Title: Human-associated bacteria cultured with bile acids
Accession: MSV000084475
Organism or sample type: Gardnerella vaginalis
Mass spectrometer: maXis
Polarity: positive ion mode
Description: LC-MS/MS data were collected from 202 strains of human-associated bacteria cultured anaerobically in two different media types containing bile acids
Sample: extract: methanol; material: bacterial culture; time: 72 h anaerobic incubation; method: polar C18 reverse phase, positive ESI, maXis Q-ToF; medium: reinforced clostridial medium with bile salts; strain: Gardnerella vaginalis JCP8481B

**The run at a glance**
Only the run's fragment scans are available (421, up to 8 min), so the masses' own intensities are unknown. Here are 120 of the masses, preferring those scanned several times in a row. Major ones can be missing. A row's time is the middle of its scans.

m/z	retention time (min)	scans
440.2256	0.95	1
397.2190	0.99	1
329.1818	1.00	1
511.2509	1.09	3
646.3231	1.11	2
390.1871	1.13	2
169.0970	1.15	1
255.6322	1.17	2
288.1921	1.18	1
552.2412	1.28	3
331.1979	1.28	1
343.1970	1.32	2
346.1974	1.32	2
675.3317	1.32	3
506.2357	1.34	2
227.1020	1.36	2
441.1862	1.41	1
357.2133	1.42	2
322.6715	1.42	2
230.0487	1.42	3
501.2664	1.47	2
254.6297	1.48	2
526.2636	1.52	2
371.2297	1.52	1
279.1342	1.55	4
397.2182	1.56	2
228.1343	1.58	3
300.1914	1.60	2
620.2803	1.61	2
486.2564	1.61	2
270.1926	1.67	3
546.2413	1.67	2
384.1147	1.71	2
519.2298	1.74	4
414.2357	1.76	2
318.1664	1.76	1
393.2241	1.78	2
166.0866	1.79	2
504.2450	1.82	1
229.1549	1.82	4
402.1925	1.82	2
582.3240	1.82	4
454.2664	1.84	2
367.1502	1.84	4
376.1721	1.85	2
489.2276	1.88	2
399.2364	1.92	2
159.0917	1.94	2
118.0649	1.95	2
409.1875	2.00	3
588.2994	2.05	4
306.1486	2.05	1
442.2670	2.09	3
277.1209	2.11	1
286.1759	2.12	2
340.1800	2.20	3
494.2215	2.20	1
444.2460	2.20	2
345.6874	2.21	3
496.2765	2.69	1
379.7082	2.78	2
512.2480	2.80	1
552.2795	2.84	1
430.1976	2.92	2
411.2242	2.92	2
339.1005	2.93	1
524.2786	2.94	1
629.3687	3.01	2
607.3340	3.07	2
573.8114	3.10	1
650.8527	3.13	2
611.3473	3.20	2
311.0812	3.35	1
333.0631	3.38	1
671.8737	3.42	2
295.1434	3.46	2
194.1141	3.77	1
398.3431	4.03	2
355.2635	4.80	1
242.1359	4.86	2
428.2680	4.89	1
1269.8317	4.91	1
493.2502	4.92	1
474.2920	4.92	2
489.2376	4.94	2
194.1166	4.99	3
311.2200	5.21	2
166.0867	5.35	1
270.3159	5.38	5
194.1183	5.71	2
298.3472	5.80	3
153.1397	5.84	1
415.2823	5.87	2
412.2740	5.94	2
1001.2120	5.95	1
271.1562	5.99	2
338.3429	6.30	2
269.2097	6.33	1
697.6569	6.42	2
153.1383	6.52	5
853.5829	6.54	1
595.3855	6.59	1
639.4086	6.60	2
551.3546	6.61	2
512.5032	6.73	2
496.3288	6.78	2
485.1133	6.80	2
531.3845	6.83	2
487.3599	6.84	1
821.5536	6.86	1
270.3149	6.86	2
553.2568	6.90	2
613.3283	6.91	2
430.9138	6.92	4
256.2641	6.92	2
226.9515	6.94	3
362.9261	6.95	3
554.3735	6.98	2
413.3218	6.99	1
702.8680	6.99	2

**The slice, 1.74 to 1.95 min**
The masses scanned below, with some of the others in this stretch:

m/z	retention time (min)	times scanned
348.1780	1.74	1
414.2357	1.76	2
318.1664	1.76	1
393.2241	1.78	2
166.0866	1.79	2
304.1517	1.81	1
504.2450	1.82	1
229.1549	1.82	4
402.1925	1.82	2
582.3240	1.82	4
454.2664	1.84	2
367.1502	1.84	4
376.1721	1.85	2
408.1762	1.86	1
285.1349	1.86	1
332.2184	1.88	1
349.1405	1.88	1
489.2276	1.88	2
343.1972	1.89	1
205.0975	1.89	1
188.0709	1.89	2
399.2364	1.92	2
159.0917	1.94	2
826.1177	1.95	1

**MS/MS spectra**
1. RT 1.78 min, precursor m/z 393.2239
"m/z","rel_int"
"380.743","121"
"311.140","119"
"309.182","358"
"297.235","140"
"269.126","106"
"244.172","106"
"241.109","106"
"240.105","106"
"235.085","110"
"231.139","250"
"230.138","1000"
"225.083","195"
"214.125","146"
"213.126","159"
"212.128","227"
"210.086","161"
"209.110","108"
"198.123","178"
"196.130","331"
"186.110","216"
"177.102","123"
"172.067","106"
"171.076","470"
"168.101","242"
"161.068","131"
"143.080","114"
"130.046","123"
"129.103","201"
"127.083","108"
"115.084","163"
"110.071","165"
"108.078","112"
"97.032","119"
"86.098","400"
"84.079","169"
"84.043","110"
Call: Ion formula probably C17H33N2O8+. A better scan would help confirm this.

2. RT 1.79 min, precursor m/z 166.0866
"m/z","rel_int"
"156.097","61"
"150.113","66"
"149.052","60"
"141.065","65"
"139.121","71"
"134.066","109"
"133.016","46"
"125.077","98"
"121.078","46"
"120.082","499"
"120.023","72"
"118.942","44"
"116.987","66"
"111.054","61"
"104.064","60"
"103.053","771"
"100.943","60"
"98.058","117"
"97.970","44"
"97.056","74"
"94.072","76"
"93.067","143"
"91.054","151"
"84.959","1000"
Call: Neutral losses: CH2O2 to 120.082, C2H5NO2 to 91.054. Ion formula probably C9H12NO2+. A better scan would help confirm this.

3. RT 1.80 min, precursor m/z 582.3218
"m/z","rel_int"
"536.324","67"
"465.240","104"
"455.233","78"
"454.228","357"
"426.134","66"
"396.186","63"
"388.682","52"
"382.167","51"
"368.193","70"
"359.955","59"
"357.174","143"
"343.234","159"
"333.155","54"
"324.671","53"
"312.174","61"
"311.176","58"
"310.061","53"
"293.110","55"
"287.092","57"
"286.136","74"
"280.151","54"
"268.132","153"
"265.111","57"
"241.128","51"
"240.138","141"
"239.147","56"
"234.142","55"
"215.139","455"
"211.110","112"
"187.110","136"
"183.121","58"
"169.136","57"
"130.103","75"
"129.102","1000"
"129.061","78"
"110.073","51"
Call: C26H44N7O8+; most likely C26H43N7O8 as [M+H]+. No structure assigned. A better scan would help confirm this.

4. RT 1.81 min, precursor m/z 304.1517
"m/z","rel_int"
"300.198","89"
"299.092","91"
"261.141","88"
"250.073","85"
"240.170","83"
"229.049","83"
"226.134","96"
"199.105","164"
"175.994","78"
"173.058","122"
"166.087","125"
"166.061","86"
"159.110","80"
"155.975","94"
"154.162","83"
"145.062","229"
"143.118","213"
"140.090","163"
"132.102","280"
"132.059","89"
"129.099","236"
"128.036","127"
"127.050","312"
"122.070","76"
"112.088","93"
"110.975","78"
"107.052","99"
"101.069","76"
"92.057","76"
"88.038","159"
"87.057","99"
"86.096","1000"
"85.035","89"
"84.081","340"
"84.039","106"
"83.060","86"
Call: Ion formula probably C12H22N3O6+. A better scan would help confirm this.
Candidates for C12H21N3O6 [M+H]+, with the chance of each:
- Asp-Gly-Leu, CC(C)CC(NC(=O)CNC(=O)C(N)CC(=O)O)C(=O)O: 0.10
- Asp-Gly-Ile, CCC(C)C(NC(=O)CNC(=O)C(N)CC(=O)O)C(=O)O: 0.08
- Leu-Gly-Asp, CC(C)CC(N)C(=O)NCC(=O)NC(CC(=O)O)C(=O)O: 0.04
- Gly-Asp-Leu, CC(C)CC(NC(=O)C(CC(=O)O)NC(=O)CN)C(=O)O: 0.04
- CC(C)CC(NC(=O)C(N)CC(=O)NCC(=O)O)C(=O)O (in silico): 0.03
- none of these: 0.71

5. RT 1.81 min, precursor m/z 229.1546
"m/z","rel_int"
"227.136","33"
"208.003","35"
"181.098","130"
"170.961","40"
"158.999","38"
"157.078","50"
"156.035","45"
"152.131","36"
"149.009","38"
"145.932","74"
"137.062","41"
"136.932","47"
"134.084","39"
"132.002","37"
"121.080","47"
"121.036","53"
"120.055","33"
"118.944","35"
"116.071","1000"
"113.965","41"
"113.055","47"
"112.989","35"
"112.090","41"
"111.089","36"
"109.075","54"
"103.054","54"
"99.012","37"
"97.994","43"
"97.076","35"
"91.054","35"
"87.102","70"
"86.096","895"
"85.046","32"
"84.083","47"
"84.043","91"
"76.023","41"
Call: C11H21N2O3+; most likely C11H20N2O3 as [M+H]+. No structure assigned.
Candidates for C11H20N2O3 [M+H]+, with the chance of each:
- H-Ile-Pro-OH, CCC(C)C(N)C(=O)N1CCCC1C(=O)O: 0.10
- Leucylproline, CC(C)CC(N)C(=O)N1CCCC1C(=O)O: 0.10
- none of these: 0.80

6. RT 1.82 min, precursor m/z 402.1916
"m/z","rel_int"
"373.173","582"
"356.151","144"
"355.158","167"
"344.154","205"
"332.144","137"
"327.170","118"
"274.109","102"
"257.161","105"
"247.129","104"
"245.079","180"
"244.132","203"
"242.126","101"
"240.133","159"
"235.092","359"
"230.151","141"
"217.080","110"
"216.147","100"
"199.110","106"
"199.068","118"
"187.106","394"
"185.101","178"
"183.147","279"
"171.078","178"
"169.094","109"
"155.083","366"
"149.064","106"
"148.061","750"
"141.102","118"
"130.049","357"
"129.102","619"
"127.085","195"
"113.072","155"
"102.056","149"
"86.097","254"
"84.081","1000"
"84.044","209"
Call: Neutral losses: C2H6O to 356.151. Low-mass fragments fit 130.049 C5H8NO3+, 102.056 C4H8NO2+, 86.097 C5H12N+, 84.081 C5H10N+, 84.044 C4H6NO+.

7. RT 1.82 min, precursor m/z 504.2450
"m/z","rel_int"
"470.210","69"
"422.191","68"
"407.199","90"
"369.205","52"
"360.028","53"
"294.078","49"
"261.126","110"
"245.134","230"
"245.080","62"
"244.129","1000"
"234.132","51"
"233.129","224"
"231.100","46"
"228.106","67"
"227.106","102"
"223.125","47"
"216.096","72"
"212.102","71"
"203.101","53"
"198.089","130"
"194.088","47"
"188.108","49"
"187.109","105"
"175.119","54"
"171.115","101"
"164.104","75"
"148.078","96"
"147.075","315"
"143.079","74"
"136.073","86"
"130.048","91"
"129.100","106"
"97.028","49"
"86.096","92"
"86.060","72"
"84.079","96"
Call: C24H34N5O7+; most likely C24H33N5O7 as [M+H]+. No structure assigned. Class: Polypeptides. A better scan would help confirm this.
Candidates for C24H33N5O7 [M+H]+, with the chance of each:
- NC(=O)CCC(NC(=O)C1CCCN1C(=O)C(Cc1ccc(O)cc1)NC(=O)C1CCCN1)C(=O)O (in silico): 0.19
- none of these: 0.81

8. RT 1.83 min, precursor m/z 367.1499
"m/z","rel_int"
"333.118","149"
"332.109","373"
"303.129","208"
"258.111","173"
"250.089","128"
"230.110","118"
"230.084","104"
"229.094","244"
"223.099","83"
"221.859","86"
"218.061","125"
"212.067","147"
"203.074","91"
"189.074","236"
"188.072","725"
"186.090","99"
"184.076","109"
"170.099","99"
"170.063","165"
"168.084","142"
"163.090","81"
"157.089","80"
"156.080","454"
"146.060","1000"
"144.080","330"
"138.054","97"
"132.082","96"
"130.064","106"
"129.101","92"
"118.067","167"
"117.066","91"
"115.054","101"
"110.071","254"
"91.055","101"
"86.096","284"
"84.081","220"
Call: Tentatively 1-beta-D-Glucopyranosyl-L-tryptophan, NC(Cc1cn(C2OC(CO)C(O)C(O)C2O)c2ccccc12)C(=O)O or a related isomer (C17H22N2O7, [M+H]+). A better scan would help confirm this.
Candidates for C17H22N2O7 [M+H]+, with the chance of each:
- 1-beta-D-Glucopyranosyl-L-tryptophan, NC(Cc1cn(C2OC(CO)C(O)C(O)C2O)c2ccccc12)C(=O)O: 0.36
- none of these: 0.64

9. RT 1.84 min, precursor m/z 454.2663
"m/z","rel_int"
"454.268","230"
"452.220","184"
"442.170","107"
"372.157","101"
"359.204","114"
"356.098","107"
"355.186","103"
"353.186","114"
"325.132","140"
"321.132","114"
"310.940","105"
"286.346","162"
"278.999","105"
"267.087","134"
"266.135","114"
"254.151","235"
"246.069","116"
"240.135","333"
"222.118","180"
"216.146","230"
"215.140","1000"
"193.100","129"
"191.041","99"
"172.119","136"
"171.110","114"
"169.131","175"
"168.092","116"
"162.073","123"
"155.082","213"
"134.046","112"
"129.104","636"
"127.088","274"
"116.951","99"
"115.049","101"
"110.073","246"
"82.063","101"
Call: C21H36N5O6+; most likely C21H35N5O6 as [M+H]+. No structure assigned. A better scan would help confirm this.
Candidates for C21H35N5O6 [M+H]+, with the chance of each:
- CC(C)C(NC(=O)C1CCCN1C(=O)C(CCCCN)NC(=O)C1CCC(=O)N1)C(=O)O (in silico): 0.20
- none of these: 0.80

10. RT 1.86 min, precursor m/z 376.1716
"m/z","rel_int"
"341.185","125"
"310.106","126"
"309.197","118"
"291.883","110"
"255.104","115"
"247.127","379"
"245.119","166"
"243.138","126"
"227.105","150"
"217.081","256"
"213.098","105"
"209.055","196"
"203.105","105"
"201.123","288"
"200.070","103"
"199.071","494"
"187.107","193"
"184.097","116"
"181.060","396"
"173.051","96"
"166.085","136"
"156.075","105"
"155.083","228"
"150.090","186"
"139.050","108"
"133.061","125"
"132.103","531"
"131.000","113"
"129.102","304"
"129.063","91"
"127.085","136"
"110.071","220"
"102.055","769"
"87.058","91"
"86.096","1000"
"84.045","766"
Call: Ion formula probably C15H26N3O8+.
Candidates for C15H25N3O8 [M+H]+, with the chance of each:
- Glu-Asp-Leu, CC(C)CC(NC(=O)C(CC(=O)O)NC(=O)C(N)CCC(=O)O)C(=O)O: 0.15
- Asp-Glu-Leu, CC(C)CC(NC(=O)C(CCC(=O)O)NC(=O)C(N)CC(=O)O)C(=O)O: 0.10
- Glu-Asp-Ile, CCC(C)C(NC(=O)C(CC(=O)O)NC(=O)C(N)CCC(=O)O)C(=O)O: 0.09
- Asp-Glu-Ile, CCC(C)C(NC(=O)C(CCC(=O)O)NC(=O)C(N)CC(=O)O)C(=O)O: 0.06
- none of these: 0.60

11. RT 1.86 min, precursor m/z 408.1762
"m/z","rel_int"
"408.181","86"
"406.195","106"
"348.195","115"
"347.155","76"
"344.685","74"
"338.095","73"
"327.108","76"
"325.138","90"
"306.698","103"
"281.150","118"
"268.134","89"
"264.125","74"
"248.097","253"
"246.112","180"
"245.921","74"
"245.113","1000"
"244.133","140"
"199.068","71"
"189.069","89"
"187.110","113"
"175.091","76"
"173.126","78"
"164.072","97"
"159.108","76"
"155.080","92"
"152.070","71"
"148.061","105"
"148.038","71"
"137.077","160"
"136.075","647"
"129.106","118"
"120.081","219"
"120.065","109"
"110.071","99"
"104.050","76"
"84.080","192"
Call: C19H26N3O7+; most likely C19H25N3O7 as [M+H]+. No structure assigned.

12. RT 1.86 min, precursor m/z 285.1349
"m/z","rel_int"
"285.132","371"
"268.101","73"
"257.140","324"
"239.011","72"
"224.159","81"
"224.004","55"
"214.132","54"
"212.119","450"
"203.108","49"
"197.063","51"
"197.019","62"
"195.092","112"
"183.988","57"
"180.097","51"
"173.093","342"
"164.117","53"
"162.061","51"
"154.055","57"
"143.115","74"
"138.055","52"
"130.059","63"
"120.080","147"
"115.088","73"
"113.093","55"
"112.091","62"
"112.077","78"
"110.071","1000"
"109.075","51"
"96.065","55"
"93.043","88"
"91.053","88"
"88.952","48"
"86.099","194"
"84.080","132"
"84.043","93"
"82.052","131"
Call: Neutral losses: CO to 257.140. C15H17N4O2+; most likely C15H16N4O2 as [M+H]+. No structure assigned. A better scan would help confirm this.

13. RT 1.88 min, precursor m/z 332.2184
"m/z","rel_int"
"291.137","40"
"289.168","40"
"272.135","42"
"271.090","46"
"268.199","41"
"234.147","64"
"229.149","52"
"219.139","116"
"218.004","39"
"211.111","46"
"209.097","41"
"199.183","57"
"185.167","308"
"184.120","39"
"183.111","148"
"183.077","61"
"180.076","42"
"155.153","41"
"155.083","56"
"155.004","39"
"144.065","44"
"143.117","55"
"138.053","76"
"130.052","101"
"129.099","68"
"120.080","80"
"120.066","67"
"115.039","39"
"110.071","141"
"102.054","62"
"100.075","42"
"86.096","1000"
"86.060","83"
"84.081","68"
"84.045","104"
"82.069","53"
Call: Ion formula probably C15H30N3O5+.
Candidates for C15H29N3O5 [M+H]+, with the chance of each:
- Ile-Ser-Ile, CCC(C)C(N)C(=O)NC(CO)C(=O)NC(C(=O)O)C(C)CC: 0.05
- Leu-Val-Thr, CC(C)CC(N)C(=O)NC(C(=O)NC(C(=O)O)C(C)O)C(C)C: 0.04
- Leu-Leu-Ser, CC(C)CC(N)C(=O)NC(CC(C)C)C(=O)NC(CO)C(=O)O: 0.04
- Ile-Ile-Ser, CCC(C)C(N)C(=O)NC(C(=O)NC(CO)C(=O)O)C(C)CC: 0.03
- none of these: 0.84

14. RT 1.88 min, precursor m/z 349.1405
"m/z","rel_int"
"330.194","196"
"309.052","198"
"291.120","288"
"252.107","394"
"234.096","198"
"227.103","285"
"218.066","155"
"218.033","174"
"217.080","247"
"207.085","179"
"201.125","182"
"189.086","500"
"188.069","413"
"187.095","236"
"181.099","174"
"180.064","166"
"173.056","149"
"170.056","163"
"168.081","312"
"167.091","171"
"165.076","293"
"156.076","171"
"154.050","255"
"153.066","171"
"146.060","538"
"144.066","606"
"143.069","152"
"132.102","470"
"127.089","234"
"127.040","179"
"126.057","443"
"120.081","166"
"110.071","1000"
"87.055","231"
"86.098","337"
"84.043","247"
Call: Neutral losses: C8H13NO5 to 146.060. Ion formula probably C17H21N2O6+. A better scan would help confirm this.

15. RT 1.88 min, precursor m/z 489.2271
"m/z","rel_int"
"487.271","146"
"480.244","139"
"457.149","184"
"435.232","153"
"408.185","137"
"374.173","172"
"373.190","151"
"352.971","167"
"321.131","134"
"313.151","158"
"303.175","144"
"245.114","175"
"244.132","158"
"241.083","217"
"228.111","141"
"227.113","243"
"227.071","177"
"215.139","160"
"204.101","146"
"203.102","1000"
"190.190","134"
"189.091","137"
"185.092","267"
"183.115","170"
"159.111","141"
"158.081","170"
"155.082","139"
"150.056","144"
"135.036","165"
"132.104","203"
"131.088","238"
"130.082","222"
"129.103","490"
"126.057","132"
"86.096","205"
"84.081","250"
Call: Low-mass fragments fit 129.103 C6H13N2O+, 86.096 C5H12N+, 84.081 C5H10N+.

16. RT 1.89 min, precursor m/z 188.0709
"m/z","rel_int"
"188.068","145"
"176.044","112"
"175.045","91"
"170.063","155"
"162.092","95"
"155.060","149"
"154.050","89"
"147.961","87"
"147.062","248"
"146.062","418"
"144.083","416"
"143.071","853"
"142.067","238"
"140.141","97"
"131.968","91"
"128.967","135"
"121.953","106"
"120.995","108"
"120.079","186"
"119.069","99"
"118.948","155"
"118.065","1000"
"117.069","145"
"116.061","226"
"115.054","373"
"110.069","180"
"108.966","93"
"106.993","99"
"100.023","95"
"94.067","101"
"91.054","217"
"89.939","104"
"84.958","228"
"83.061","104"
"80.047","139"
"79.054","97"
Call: Composition C11H10NO2+; not identified further. Some main peaks are unassigned, so the spectrum may be mixed.

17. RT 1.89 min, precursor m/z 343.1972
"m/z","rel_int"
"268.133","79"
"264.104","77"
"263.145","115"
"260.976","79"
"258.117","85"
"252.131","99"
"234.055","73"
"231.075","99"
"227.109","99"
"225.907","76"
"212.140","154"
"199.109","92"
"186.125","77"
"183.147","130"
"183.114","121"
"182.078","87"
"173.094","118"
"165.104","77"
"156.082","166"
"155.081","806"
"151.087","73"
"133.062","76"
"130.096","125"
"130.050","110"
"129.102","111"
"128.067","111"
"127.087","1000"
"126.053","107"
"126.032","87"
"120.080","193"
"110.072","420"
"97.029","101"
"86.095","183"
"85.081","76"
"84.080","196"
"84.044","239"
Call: Ion formula probably C15H27N4O5+. A better scan would help confirm this.

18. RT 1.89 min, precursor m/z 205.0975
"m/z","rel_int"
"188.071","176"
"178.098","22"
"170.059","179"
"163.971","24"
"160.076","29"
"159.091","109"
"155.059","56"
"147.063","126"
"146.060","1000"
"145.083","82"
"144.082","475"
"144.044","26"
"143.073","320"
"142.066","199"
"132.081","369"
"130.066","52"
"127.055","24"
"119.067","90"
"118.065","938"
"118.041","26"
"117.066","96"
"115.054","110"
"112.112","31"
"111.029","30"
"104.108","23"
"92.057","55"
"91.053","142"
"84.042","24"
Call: [M+H]+, C11H12N2O2, NC(Cc1c[nH]c2ccccc12)C(=O)O, Tryptophan [level 2]. Class: Indoles and derivatives.

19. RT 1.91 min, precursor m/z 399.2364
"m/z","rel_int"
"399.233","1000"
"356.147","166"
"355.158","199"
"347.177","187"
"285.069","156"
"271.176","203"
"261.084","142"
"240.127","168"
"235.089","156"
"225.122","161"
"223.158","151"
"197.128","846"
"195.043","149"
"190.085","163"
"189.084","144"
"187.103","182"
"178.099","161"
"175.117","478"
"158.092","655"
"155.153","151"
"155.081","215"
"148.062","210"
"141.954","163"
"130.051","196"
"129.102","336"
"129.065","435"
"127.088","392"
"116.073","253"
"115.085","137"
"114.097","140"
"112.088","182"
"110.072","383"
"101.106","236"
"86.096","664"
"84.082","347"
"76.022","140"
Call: Tentatively Pyroglutamylisoleucylarginine, CCC(C)C(NC(=O)C1CCC(=O)N1)C(=O)NC(CCCN=C(N)N)C(=O)O or a related isomer (C17H30N6O5, [M+H]+). A better scan would help confirm this.
Candidates for C17H30N6O5 [M+H]+, with the chance of each:
- Pyroglutamylisoleucylarginine, CCC(C)C(NC(=O)C1CCC(=O)N1)C(=O)NC(CCCN=C(N)N)C(=O)O: 0.12
- CC(C)CC(NC(=O)C1CCC(=O)N1)C(=O)NC(CCCN=C(N)N)C(=O)O: 0.06
- none of these: 0.82

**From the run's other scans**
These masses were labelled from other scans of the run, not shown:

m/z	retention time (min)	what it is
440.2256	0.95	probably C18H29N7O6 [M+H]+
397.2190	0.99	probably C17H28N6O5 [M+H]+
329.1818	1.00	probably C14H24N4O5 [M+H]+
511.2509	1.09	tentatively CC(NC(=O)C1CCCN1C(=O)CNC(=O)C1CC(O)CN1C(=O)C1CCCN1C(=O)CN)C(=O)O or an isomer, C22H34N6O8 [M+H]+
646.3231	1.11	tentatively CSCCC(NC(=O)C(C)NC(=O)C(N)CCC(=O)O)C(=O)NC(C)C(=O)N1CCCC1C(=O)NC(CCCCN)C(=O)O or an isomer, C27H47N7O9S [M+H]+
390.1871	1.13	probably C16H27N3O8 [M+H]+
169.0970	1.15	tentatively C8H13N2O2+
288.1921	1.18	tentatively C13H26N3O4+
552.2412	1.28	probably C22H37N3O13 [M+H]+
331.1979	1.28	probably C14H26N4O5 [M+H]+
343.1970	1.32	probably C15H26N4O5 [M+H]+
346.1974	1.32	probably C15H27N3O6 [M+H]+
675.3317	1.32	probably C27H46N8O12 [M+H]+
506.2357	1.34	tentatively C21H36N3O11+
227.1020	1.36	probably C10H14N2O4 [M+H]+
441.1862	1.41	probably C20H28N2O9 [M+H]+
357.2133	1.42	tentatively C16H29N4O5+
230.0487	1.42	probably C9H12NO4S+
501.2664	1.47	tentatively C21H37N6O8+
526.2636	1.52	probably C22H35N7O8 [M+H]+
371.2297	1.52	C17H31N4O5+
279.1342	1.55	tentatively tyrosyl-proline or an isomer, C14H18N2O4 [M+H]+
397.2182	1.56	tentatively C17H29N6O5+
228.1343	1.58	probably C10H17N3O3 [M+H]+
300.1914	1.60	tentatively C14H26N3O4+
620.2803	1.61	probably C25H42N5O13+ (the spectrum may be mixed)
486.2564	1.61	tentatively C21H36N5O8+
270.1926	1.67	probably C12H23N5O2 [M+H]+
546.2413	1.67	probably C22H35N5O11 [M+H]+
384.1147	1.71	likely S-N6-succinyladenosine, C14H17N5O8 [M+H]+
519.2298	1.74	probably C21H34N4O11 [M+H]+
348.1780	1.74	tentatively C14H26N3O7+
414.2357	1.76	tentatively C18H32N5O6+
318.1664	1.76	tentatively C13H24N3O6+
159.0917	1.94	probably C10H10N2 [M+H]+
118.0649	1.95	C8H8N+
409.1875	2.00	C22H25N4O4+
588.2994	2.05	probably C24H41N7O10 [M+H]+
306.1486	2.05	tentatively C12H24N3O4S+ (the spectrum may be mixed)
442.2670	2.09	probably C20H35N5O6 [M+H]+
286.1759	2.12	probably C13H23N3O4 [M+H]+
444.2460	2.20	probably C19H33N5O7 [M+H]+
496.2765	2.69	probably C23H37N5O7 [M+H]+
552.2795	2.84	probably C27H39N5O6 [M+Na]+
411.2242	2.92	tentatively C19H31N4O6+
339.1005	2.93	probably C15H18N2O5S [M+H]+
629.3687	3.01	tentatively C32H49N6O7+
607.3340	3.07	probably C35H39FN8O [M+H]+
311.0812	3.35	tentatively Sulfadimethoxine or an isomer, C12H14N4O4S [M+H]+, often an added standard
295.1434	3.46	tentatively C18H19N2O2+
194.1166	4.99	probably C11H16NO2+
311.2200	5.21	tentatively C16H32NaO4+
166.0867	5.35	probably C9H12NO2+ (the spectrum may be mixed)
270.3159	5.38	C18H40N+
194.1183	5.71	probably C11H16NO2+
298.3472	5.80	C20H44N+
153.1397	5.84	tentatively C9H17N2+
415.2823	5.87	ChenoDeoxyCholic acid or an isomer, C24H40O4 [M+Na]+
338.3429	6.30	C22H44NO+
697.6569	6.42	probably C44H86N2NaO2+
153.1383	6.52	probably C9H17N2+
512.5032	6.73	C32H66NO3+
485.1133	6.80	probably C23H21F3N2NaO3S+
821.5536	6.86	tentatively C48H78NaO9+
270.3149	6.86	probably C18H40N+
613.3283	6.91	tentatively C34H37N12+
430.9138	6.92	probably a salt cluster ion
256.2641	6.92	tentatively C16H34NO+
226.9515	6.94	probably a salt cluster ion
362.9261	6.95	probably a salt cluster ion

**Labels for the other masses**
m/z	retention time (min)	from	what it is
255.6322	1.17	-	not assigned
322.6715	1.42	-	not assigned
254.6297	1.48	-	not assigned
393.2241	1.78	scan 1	tentatively C17H33N2O8+
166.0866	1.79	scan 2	tentatively C9H12NO2+
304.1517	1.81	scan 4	tentatively C12H22N3O6+
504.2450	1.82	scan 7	probably C24H33N5O7 [M+H]+
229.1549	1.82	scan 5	probably C11H20N2O3 [M+H]+
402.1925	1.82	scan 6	not assigned
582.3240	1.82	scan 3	probably C26H43N7O8 [M+H]+
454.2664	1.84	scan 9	probably C21H35N5O6 [M+H]+
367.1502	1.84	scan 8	tentatively 1-beta-D-Glucopyranosyl-L-tryptophan or an isomer, C17H22N2O7 [M+H]+
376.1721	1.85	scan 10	tentatively C15H26N3O8+
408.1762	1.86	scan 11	probably C19H25N3O7 [M+H]+
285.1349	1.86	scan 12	probably C15H16N4O2 [M+H]+
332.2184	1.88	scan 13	tentatively C15H30N3O5+
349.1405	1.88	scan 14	tentatively C17H21N2O6+
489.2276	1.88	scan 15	not assigned
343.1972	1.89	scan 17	tentatively C15H27N4O5+
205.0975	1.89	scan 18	putatively Tryptophan, C11H12N2O2 [M+H]+
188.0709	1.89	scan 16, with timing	probably [M+H-NH3]+ of the molecule that gives 205.0975 (putatively Tryptophan)
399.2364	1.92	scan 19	tentatively Pyroglutamylisoleucylarginine or an isomer, C17H30N6O5 [M+H]+
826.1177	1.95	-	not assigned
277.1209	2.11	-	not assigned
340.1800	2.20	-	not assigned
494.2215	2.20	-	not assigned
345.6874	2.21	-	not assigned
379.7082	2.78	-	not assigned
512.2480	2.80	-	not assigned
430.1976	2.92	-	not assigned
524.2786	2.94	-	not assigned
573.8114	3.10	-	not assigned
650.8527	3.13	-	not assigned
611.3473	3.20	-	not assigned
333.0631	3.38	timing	probably [M+Na]+ of the molecule that gives 311.0812 (tentatively Sulfadimethoxine or an isomer), often an added standard
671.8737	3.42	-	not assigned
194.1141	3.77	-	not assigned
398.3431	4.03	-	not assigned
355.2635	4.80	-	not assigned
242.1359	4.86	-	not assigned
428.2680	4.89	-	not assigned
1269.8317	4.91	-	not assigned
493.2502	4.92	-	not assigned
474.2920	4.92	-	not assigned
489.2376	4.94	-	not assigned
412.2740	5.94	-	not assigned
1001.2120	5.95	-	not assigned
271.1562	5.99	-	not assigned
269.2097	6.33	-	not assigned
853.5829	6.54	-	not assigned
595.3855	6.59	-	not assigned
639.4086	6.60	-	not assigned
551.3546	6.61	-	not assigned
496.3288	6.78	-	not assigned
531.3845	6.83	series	probably a PEG-type polymer or detergent, one of a series with steps of C2H4O
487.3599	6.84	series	probably a PEG-type polymer or detergent, one of a series with steps of C2H4O
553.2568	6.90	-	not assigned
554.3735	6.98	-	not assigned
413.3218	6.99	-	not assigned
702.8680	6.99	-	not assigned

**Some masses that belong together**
- At 1.89 min, 2 masses probably come from one molecule, putatively Tryptophan (C11H12N2O2): 205.0975 [M+H]+ and 188.0709 [M+H-NH3]+.
- At 3.35 min, 2 masses probably come from one molecule, tentatively Sulfadimethoxine or an isomer (C12H14N4O4S), often an added standard: 311.0812 [M+H]+ and 333.0631 [M+Na]+.